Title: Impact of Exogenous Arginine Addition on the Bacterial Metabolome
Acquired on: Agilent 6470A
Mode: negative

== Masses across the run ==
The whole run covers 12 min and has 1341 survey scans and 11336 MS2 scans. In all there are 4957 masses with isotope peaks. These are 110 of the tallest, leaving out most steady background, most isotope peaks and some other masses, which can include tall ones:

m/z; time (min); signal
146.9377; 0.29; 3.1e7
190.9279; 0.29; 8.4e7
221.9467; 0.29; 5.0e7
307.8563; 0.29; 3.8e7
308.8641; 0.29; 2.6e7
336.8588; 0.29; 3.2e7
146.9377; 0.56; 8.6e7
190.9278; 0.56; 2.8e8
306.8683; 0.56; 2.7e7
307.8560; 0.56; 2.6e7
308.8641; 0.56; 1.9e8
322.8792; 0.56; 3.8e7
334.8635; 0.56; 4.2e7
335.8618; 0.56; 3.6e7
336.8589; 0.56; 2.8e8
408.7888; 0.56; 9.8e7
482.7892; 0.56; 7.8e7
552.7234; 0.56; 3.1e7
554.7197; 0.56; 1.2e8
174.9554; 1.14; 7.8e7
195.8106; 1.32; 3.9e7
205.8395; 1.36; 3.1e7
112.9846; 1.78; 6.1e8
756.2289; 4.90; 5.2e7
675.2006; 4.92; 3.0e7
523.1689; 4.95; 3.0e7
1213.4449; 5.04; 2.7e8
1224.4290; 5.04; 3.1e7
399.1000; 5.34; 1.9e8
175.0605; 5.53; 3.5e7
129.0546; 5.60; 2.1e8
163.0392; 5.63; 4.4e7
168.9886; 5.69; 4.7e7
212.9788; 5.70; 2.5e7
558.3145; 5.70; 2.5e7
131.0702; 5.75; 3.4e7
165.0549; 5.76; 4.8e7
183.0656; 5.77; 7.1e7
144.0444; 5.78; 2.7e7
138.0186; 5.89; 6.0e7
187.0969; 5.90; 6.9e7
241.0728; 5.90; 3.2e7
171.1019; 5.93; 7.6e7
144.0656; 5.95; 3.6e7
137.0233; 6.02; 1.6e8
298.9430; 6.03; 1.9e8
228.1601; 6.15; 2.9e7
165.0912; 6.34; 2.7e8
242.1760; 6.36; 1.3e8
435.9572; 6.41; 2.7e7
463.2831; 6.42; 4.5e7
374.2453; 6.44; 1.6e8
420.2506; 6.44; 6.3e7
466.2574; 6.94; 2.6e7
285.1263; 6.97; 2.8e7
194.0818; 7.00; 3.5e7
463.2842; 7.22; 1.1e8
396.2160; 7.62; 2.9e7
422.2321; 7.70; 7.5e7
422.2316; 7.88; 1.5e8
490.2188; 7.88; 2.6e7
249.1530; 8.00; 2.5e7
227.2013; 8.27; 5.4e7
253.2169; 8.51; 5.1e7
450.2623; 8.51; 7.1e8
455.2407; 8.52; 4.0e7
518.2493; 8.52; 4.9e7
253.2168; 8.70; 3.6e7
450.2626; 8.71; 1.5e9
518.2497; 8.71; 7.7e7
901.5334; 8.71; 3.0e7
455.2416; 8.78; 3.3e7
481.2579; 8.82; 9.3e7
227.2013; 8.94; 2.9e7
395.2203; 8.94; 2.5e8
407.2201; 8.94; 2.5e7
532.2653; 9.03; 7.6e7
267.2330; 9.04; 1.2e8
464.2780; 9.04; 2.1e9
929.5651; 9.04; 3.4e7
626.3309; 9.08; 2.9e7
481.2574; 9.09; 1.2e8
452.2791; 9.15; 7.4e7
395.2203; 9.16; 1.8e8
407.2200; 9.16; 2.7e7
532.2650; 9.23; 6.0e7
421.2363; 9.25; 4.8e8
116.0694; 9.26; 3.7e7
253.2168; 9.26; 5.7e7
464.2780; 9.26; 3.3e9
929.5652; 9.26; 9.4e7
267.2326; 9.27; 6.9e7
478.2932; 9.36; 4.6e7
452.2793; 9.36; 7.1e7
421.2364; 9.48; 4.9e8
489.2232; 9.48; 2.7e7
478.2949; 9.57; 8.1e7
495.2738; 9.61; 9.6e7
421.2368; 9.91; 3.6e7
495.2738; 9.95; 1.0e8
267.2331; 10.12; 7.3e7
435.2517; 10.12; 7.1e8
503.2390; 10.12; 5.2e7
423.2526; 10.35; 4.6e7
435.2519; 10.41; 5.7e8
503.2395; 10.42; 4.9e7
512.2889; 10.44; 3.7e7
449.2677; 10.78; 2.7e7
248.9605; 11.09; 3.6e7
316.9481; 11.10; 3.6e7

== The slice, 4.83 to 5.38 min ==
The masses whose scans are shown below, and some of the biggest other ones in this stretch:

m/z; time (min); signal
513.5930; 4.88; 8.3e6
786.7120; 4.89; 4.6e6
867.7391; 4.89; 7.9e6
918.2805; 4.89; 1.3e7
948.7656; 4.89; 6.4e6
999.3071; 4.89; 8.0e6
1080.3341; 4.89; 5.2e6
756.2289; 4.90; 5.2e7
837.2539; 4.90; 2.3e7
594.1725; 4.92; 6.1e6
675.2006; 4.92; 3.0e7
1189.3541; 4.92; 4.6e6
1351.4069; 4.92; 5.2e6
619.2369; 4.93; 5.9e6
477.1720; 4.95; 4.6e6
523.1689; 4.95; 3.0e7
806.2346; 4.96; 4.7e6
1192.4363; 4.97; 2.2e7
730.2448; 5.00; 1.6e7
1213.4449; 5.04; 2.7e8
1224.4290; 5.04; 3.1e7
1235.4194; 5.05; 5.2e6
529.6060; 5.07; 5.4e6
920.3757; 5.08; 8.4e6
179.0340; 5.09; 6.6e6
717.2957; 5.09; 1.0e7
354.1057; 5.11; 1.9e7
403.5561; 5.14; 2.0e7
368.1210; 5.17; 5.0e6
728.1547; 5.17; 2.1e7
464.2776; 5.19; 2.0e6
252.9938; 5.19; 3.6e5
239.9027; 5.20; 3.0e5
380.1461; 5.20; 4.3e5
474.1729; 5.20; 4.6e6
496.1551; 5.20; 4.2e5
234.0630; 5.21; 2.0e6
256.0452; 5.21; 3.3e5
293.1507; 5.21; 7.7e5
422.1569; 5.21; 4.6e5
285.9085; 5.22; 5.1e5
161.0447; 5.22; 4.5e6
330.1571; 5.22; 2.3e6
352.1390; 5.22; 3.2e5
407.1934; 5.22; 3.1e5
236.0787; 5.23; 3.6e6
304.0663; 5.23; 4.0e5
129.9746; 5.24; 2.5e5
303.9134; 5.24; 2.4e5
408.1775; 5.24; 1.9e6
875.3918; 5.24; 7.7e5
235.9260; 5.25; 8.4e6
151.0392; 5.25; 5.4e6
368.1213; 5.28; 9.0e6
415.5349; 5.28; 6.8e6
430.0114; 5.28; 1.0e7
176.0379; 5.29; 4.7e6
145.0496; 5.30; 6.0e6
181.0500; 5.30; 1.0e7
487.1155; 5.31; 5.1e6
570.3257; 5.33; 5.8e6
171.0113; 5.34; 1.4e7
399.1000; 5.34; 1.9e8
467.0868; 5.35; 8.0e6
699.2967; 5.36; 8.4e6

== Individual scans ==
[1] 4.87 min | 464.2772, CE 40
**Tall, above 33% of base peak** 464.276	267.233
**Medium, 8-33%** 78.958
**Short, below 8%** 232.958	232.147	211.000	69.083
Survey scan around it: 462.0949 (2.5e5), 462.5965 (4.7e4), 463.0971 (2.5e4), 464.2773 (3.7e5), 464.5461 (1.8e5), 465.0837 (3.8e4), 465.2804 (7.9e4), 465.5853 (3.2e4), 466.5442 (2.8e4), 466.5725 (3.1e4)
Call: C22H43NO7P-; most likely C22H44NO7P as [M-H]-. No structure assigned.
Assigned peaks:
- 464.276 precursor
- 267.233 C17H31O2-
- 211.000 C5H8O7P-
- 78.958 O3P-

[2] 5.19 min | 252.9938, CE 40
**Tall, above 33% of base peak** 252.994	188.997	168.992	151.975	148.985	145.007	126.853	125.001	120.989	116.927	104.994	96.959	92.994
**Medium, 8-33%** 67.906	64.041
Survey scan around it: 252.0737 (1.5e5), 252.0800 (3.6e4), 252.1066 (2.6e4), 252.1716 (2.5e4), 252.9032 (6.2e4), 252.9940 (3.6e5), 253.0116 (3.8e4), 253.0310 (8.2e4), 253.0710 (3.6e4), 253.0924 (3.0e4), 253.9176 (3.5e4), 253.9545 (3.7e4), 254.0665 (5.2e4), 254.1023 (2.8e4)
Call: The ion is C6H3F6O4-.
Assigned peaks:
- 252.994 precursor
- 188.997 C5H2F5O2-
- 145.007 C4H2F5-
- 120.989 C4F3O-
- 104.994 C4F3-
- 92.994 C3F3-

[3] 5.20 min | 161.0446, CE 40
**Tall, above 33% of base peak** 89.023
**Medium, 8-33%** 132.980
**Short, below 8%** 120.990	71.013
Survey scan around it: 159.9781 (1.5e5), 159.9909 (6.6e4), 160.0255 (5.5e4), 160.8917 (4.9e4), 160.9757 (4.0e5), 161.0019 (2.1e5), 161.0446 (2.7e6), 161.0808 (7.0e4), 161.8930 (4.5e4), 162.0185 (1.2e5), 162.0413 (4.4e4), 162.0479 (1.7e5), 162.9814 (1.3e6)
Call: The ion is C6H9O5-.
Assigned peaks:
- 89.023 C3H5O3-
- 71.013 C3H3O2-

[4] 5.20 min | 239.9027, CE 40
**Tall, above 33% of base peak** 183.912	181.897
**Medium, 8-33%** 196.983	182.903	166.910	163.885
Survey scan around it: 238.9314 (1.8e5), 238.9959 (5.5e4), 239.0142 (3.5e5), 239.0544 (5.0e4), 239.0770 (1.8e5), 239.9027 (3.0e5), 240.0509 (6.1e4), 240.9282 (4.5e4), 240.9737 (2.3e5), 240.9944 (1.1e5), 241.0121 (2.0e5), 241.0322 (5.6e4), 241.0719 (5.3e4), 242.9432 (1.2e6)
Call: Likely inorganic or metal-containing ion.

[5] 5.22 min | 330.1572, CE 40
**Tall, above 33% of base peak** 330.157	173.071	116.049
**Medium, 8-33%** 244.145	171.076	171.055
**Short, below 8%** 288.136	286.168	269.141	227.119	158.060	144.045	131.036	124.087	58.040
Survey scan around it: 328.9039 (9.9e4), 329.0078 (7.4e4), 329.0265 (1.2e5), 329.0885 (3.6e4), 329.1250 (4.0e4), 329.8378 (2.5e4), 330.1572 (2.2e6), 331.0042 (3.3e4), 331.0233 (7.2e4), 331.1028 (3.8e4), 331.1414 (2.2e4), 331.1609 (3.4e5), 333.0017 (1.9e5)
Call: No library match. No confident formula.

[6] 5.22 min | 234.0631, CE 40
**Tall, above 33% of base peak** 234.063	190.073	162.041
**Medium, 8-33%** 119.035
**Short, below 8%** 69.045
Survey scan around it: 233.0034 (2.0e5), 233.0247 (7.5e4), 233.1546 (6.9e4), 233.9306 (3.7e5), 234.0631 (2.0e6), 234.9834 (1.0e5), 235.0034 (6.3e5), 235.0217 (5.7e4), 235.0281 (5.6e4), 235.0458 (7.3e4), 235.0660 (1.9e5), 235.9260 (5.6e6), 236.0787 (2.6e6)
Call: C9H8N5O3-; most likely C9H9N5O3 as [M-H]-. No structure assigned. Class: Pteridines and derivatives.
Assigned peaks:
- 234.063 precursor
- 190.073 C8H8N5O-
- 162.041 C6H4N5O-
- 119.035 C5H3N4-
- 69.045 C3H5N2-

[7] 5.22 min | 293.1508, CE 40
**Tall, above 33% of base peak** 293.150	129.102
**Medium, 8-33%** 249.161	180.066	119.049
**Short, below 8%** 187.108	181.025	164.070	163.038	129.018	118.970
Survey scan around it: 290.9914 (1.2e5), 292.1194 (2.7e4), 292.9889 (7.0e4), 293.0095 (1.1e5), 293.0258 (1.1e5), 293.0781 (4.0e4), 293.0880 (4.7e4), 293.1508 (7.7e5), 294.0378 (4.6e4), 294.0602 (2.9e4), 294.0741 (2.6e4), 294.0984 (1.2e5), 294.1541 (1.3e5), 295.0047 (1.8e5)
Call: The ion is C15H21N2O4-. Class: Carboxylic acids and derivatives.
Assigned peaks:
- 293.150 precursor
- 249.161 C14H21N2O2-
- 187.108 C8H15N2O3-
- 181.025 C7H5N2O4-
- 180.066 C9H10NO3-
- 164.070 C9H10NO2-
- 163.038 C9H7O3-
- 129.102 C6H13N2O-
- 129.018 C5H5O4-
- 119.049 C8H7O-

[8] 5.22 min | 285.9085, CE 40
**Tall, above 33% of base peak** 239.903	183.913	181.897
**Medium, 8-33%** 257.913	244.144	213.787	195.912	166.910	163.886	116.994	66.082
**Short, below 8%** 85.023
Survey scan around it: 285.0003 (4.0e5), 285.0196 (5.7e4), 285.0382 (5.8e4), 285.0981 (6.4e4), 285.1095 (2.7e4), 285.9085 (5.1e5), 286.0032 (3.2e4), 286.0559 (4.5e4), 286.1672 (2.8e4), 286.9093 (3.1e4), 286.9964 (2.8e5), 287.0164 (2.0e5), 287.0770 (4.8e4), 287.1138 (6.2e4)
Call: Likely inorganic or metal-containing ion.

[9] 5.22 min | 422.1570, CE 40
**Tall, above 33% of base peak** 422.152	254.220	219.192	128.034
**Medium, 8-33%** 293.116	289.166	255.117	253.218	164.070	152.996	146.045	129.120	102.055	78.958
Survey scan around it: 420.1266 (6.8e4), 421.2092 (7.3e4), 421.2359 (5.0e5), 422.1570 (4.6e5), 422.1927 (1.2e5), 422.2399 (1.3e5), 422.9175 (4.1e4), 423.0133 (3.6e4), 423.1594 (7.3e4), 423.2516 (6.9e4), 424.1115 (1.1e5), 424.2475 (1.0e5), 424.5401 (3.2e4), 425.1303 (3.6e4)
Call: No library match. No confident formula. Precursor loses C5H7NO3 to 293.116.

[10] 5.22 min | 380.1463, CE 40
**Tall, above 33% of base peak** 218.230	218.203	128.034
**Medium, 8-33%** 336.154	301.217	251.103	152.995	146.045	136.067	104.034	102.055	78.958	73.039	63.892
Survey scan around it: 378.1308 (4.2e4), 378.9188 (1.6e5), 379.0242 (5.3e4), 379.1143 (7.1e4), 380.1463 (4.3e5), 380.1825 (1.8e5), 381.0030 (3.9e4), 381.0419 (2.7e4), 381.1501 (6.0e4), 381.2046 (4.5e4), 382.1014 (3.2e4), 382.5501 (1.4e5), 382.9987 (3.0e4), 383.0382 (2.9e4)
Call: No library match. No confident formula. Precursor loses CO2 to 336.154, C5H7NO3 to 251.103.

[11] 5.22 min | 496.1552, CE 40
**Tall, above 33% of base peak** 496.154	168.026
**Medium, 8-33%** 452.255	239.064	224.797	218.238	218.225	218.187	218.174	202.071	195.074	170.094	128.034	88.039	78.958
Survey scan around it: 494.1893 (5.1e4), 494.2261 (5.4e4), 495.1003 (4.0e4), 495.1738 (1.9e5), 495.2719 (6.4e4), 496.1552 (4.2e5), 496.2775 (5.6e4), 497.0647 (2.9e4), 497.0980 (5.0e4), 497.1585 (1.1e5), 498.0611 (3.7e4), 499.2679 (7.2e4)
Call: Likely (anNAM)-Ae, CC(=O)NC1C2OCC(O2)C(O)C1OC(C)C(=O)NC(C)C(=O)NC(CCC(=O)O)C(=O)O or a close isomer (C19H29N3O11, [M+Na-2H]-). This ion alone may not settle the call.
Assigned peaks:
- 496.154 precursor
- 218.174 C11H24NO3-
- 202.071 C8H12NO5-
- 195.074 C7H12N2NaO3-
- 128.034 C5H6NO3-
- 88.039 C3H6NO2-

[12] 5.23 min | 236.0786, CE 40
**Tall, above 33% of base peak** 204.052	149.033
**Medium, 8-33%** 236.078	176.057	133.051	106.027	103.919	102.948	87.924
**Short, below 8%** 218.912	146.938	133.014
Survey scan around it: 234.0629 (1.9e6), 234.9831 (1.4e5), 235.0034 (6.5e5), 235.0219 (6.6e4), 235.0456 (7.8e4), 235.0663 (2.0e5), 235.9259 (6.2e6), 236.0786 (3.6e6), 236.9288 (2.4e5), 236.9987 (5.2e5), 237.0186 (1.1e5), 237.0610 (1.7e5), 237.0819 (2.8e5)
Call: Tentative composition C9H10N5O3-. The spectrum may be mixed.
Assigned peaks:
- 236.078 precursor
- 204.052 C8H6N5O2-
- 176.057 C7H6N5O-
- 133.051 C6H5N4-

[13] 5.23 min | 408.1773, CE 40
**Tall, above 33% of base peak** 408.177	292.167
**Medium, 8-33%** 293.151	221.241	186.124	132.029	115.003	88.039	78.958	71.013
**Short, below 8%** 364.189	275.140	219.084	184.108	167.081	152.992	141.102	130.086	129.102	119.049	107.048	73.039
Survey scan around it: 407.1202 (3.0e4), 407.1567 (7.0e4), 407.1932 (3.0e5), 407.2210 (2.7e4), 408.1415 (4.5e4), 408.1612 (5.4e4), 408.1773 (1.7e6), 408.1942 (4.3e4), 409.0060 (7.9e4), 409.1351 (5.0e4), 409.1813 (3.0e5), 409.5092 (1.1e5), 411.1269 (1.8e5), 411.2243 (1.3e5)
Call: Tentatively Tyr-Leu-Asp, CC(C)CC(NC(=O)C(N)Cc1ccc(O)cc1)C(=O)NC(CC(=O)O)C(=O)O or a related isomer (C19H27N3O7, [M-H]-).
Assigned peaks:
- 408.177 precursor
- 364.189 C18H26N3O5-
- 293.151 C15H21N2O4-
- 292.167 C15H22N3O3-
- 275.140 C15H19N2O3-
- 186.124 C8H16N3O2-
- 184.108 C8H14N3O2-
- 167.081 C8H11N2O2-
- 141.102 C7H13N2O-
- 132.029 C4H6NO4-
- 130.086 C6H12NO2-
- 129.102 C6H13N2O-
- 119.049 C8H7O-
- 115.003 C4H3O4-
- 88.039 C3H6NO2-
- 73.039 C2H5N2O-
- 71.013 C3H3O2-

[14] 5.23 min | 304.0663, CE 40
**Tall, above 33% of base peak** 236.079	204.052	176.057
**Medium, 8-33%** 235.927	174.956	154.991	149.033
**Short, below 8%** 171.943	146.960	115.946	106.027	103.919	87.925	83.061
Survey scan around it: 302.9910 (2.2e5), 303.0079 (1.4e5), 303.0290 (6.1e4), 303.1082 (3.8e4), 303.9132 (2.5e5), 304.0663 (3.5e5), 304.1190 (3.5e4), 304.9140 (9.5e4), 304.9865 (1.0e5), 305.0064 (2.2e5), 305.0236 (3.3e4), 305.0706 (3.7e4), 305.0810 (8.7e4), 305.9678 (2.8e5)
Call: Tentatively Guanosine, Nc1nc2c(ncn2C2OC(CO)C(O)C2O)c(=O)[nH]1 or a related isomer (C10H13N5O5, [M+Na-2H]-). This ion alone may not settle the call.
Assigned peaks:
- 236.079 C9H10N5O3-
- 204.052 C8H6N5O2-
- 106.027 C4H5NNaO-
- 83.061 C4H7N2-

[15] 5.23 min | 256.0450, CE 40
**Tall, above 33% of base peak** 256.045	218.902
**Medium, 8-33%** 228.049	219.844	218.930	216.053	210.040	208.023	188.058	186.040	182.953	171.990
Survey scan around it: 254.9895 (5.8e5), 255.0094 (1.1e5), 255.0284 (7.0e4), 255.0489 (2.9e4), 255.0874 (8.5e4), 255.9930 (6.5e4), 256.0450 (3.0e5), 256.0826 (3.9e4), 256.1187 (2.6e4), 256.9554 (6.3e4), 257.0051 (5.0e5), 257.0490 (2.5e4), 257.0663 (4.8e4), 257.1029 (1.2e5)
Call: Comes out with scan 6, and the two masses fit one molecule, C9H9N5O3, as [M-H]- there and [M+Na-2H]- here. That would make the ion C9H7N5NaO3-.
Assigned peaks:
- 256.045 precursor
- 228.049 C8H7N5NaO2-
- 216.053 C9H6N5O2-
- 210.040 C8H5N5NaO-
- 188.058 C8H6N5O-

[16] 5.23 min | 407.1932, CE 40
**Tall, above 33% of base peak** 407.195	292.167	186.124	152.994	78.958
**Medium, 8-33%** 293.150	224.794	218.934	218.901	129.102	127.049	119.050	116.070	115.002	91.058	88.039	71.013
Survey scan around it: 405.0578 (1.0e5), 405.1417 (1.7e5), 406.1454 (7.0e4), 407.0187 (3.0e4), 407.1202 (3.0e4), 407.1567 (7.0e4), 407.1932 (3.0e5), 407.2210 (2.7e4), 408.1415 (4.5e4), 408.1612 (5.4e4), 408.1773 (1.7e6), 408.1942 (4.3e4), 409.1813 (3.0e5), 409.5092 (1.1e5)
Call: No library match. No confident formula.

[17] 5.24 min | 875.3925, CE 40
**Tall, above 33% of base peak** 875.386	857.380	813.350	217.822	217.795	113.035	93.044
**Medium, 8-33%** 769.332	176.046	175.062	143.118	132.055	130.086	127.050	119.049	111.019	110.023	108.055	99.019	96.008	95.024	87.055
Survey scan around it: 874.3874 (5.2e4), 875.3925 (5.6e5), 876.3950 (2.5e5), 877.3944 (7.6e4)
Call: Tentative composition C43H55N8O12-.
Assigned peaks:
- 875.386 precursor
- 857.380 C43H53N8O11-
- 813.350 C41H49N8O10-
- 176.046 C8H6N3O2-
- 175.062 C8H7N4O-
- 143.118 C7H15N2O-
- 132.055 C7H6N3-
- 130.086 C6H12NO2-
- 127.050 C5H7N2O2-
- 119.049 C8H7O-
- 113.035 C4H5N2O2-
- 111.019 C4H3N2O2-
- 110.023 C5H4NO2-
- 108.055 C5H6N3-
- 99.019 C3H3N2O2-
- 96.008 C4H2NO2-
- 95.024 C4H3N2O-
- 93.044 C5H5N2-
- 87.055 C3H7N2O-

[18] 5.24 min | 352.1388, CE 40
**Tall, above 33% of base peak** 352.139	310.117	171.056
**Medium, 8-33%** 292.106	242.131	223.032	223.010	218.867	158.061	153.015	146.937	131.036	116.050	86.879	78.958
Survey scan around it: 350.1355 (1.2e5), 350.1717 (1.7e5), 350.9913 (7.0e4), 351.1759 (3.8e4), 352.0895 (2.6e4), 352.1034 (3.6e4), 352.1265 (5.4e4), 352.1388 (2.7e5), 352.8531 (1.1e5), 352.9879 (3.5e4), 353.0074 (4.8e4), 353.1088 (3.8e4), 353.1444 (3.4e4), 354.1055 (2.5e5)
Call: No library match. No confident formula.

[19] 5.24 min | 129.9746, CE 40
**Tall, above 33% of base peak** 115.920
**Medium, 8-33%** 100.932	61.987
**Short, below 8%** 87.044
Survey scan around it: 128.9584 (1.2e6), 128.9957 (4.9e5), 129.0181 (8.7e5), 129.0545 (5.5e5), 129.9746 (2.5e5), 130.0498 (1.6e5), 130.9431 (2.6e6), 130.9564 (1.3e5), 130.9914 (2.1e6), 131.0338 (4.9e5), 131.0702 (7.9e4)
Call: Likely inorganic or metal-containing ion. The spectrum may be mixed.

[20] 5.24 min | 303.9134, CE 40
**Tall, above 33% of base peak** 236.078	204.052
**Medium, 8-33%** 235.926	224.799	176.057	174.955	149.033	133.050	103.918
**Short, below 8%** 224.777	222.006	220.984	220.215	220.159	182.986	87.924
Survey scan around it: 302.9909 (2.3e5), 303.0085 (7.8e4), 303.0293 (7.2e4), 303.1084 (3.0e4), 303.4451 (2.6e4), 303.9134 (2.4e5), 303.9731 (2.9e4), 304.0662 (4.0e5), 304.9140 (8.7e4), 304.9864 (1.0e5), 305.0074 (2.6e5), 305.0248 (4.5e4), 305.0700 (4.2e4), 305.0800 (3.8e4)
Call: Likely inorganic or metal-containing ion. This scan alone may not settle the call. The spectrum may be mixed.

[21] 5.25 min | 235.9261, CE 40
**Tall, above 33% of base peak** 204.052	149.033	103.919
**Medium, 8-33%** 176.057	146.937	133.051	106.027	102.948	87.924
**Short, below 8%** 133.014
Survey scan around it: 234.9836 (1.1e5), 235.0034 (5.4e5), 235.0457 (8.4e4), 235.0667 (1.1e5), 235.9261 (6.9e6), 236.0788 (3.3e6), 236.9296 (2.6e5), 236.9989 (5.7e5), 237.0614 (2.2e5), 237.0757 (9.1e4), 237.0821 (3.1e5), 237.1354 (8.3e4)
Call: Likely iron adduct ion: FeC4H4O8-.

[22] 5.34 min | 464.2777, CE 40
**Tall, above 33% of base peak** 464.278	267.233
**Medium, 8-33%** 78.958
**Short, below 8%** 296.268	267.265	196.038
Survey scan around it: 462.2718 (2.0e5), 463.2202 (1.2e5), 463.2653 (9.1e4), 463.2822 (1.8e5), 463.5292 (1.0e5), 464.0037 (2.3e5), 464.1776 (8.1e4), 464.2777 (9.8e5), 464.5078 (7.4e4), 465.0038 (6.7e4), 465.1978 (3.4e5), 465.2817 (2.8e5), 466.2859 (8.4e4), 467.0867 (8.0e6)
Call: lysophosphatidylethanolamine; LPE 17:1; C22H44NO7P; [M-H]-.
Assigned peaks:
- 464.278 precursor
- 267.265 C18H35O-
- 267.233 C17H31O2-
- 78.958 O3P-

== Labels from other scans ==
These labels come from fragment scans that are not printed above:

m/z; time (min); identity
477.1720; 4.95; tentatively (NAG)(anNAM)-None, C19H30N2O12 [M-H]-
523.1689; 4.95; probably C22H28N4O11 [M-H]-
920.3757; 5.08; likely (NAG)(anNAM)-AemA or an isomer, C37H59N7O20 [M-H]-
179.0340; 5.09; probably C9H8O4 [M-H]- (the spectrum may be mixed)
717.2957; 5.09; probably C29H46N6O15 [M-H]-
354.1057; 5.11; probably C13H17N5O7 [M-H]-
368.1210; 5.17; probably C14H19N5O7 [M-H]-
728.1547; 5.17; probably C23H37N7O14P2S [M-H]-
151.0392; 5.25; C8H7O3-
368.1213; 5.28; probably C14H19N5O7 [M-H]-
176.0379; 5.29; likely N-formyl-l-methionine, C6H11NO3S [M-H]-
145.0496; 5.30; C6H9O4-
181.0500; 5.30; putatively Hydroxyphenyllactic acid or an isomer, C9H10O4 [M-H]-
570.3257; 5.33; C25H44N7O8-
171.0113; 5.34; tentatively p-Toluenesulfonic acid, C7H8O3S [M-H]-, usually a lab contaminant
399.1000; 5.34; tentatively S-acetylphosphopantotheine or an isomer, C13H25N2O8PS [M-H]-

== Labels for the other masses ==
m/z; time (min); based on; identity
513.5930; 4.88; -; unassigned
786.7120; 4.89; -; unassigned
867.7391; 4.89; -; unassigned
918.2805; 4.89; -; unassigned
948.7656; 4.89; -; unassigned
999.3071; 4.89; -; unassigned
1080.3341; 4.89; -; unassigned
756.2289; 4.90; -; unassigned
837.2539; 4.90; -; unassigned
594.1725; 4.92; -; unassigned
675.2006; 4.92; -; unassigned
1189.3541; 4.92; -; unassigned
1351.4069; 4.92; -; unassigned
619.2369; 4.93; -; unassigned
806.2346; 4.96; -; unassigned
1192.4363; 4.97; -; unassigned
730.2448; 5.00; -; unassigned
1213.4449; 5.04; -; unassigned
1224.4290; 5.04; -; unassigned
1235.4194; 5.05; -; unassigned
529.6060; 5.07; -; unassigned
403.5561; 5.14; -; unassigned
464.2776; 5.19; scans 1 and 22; LPE 17:1, C22H44NO7P [M-H]-
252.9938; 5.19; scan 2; C6H3F6O4-
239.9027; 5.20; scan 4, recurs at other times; probably an inorganic or metal-containing ion (perhaps background, or a peak's tail)
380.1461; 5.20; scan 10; unassigned
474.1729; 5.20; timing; probably [M-H]- of the molecule that gives 496.1551 (likely (anNAM)-Ae or an isomer)
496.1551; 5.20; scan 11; likely (anNAM)-Ae or an isomer, C19H29N3O11 [M+Na-2H]-
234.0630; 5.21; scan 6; probably C9H9N5O3 [M-H]-
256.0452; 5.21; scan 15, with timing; probably [M+Na-2H]- of the molecule that gives 234.0630 (C9H9N5O3)
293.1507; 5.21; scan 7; C15H21N2O4-
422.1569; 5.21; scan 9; unassigned
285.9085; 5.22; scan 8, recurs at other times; probably an inorganic or metal-containing ion (perhaps background, or a peak's tail)
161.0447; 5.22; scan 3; C6H9O5-
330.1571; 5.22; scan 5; unassigned
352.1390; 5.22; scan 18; unassigned
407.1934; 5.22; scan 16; unassigned
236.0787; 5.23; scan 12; tentatively C9H10N5O3- (the spectrum may be mixed)
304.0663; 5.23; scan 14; tentatively Guanosine or an isomer, C10H13N5O5 [M+Na-2H]-
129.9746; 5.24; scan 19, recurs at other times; probably an inorganic or metal-containing ion (perhaps background, or a peak's tail)
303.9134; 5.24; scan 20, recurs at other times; probably an inorganic or metal-containing ion (perhaps background, or a peak's tail)
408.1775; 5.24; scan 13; tentatively Tyr-Leu-Asp or an isomer, C19H27N3O7 [M-H]-
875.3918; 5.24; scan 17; tentatively C43H55N8O12-
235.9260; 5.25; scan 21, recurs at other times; probably an iron adduct ion (perhaps background, or a peak's tail)
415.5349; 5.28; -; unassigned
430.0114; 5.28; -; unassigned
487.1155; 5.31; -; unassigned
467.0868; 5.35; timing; probably [M-H+HCOONa]- of the molecule that gives 399.1000 (tentatively S-acetylphosphopantotheine or an isomer)
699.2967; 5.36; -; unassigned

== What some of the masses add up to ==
- At 5.20 min, 2 masses probably come from one molecule, likely (anNAM)-Ae or an isomer (C19H29N3O11): 496.1551 [M+Na-2H]- and 474.1729 [M-H]-.
- At 5.21 min, 2 masses probably come from one molecule, C9H9N5O3: 234.0630 [M-H]- and 256.0452 [M+Na-2H]-.
- At 5.34 min, 2 masses probably come from one molecule, tentatively S-acetylphosphopantotheine or an isomer (C13H25N2O8PS): 399.1000 [M-H]- and 467.0868 [M-H+HCOONa]-.